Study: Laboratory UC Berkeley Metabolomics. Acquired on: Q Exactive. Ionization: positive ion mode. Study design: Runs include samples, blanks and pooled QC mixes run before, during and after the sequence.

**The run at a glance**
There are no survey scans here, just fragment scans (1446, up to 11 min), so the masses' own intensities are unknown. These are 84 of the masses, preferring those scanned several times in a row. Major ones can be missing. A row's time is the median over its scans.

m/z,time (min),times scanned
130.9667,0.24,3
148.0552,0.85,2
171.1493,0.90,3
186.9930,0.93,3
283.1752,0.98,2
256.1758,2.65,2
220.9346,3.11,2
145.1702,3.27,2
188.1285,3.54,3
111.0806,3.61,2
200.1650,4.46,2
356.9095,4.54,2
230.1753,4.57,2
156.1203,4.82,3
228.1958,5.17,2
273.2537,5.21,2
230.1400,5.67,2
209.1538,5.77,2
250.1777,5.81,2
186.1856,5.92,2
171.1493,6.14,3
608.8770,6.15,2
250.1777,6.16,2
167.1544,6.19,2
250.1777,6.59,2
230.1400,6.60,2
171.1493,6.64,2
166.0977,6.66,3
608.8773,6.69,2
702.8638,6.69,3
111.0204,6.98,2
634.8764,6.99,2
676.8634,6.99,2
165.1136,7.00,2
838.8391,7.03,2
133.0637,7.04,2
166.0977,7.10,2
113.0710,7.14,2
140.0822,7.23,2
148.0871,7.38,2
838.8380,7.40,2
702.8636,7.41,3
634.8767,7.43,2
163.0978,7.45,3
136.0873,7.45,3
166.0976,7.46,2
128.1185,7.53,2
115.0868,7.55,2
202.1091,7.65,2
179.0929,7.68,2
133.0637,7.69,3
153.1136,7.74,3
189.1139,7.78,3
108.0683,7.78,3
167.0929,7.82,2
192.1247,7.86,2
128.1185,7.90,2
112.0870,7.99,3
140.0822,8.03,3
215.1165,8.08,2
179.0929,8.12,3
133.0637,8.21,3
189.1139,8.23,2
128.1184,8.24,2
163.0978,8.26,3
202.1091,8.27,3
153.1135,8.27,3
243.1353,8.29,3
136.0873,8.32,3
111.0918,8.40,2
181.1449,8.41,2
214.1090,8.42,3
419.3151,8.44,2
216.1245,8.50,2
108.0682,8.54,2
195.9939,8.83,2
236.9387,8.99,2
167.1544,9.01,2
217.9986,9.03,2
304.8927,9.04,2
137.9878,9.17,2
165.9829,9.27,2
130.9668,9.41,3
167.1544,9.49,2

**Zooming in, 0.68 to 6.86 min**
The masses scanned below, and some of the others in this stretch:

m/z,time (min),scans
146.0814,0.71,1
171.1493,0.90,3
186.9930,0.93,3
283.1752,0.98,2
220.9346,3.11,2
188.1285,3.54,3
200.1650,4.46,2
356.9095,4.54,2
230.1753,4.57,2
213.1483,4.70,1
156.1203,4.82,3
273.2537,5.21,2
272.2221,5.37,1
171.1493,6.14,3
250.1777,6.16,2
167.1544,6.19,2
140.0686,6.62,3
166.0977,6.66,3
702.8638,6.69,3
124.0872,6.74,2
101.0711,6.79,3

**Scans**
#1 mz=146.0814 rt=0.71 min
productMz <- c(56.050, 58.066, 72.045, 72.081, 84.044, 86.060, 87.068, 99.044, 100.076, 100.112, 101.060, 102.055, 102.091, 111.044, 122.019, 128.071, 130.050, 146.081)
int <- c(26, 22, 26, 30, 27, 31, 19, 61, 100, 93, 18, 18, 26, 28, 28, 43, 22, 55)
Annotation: Likely formula C6H11NO3 ([M+H]+, ion C6H12NO3+). (p = 0.94)

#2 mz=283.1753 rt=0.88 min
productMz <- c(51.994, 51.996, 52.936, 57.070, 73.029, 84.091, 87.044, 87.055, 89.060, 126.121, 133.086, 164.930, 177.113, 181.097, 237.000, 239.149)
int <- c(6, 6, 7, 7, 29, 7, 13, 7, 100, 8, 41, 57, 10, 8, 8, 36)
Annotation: Likely formula C12H26O7 ([M+H]+, ion C12H27O7+). (p = 0.91).
Structure candidates for C12H26O7 [M+H]+, most likely first:
  Hexaethylene glycol, OCCOCCOCCOCCOCCOCCO, p=0.39
  not listed, p=0.61

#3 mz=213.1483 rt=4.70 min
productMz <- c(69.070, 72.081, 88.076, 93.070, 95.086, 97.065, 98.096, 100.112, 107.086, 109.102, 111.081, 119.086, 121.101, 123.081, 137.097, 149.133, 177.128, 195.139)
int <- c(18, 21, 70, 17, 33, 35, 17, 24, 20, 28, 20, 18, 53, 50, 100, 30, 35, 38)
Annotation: Assigned ions: 195.139 C12H19O2+, 177.128 C12H17O+, 137.097 C9H13O+, 123.081 C8H11O+, 121.101 C9H13+, 97.065 C6H9O+. Likely formula C12H20O3 ([M+H]+, ion C12H21O3+). (p = 0.96)

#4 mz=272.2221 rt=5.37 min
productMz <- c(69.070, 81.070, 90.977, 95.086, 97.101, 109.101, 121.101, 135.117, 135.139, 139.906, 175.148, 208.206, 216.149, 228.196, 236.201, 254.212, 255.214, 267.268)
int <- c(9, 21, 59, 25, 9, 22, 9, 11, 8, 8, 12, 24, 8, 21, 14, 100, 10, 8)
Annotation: Fragment formulas: 254.212 C15H28NO2+, 208.206 C14H26N+, 95.086 C7H11+. Ion formula C15H30NO3+; adduct and structure open. (p = 1.00)

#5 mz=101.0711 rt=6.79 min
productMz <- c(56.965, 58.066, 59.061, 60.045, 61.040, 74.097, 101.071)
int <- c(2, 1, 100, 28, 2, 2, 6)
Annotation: Losses from the precursor: C2H2O to 59.061. Fragments: 60.045 C2H6NO+, 59.061 C2H7N2+. Likely formula C4H8N2O ([M+H]+, ion C4H9N2O+). (p = 0.87).
Structure candidates for C4H8N2O [M+H]+, most likely first:
  N-(1-aminoethenyl)acetamide, C=C(N)NC(C)=O, p=0.13
  N-(aziridin-2-yl)acetamide, CC(=O)NC1CN1, p=0.05
  N-(aziridin-1-yl)acetamide, CC(=O)NN1CC1, p=0.05
  not listed, p=0.77

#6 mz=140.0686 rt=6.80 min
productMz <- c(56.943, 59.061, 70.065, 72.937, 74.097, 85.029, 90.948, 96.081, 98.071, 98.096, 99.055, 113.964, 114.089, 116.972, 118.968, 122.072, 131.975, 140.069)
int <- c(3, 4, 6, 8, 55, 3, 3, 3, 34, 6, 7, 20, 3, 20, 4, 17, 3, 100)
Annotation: Fragments with one fitting formula: 99.055 C4H7N2O+, 70.065 C4H8N+, 59.061 C2H7N2+. No formula scored well. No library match.

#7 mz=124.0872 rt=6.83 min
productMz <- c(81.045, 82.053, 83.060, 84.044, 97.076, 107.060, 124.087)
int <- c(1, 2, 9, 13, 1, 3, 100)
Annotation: Losses from the precursor: NH3 to 107.060. Assigned product ions: 107.060 C6H7N2+, 83.060 C4H7N2+. Ion formula C6H10N3+; adduct and structure open. (p = 0.96)

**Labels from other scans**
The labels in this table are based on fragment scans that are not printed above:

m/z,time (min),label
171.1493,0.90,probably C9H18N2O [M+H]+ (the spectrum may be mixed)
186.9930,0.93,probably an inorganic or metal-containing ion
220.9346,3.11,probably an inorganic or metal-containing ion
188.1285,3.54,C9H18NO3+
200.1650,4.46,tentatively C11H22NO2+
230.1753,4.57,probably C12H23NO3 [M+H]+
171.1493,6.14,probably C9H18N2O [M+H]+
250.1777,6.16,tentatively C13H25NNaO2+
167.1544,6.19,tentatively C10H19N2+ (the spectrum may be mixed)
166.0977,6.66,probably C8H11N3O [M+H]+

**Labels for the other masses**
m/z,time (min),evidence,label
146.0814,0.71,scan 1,probably C6H11NO3 [M+H]+
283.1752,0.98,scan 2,probably C12H26O7 [M+H]+
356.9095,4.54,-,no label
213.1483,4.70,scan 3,probably C12H20O3 [M+H]+
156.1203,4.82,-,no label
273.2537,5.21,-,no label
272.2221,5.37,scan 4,C15H30NO3+
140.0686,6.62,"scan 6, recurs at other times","no label (perhaps background, or a peak's tail)"
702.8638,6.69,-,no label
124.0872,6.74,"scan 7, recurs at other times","C6H10N3+ (perhaps background, or a peak's tail)"
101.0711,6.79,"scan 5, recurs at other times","probably C4H8N2O [M+H]+ (perhaps background, or a peak's tail)"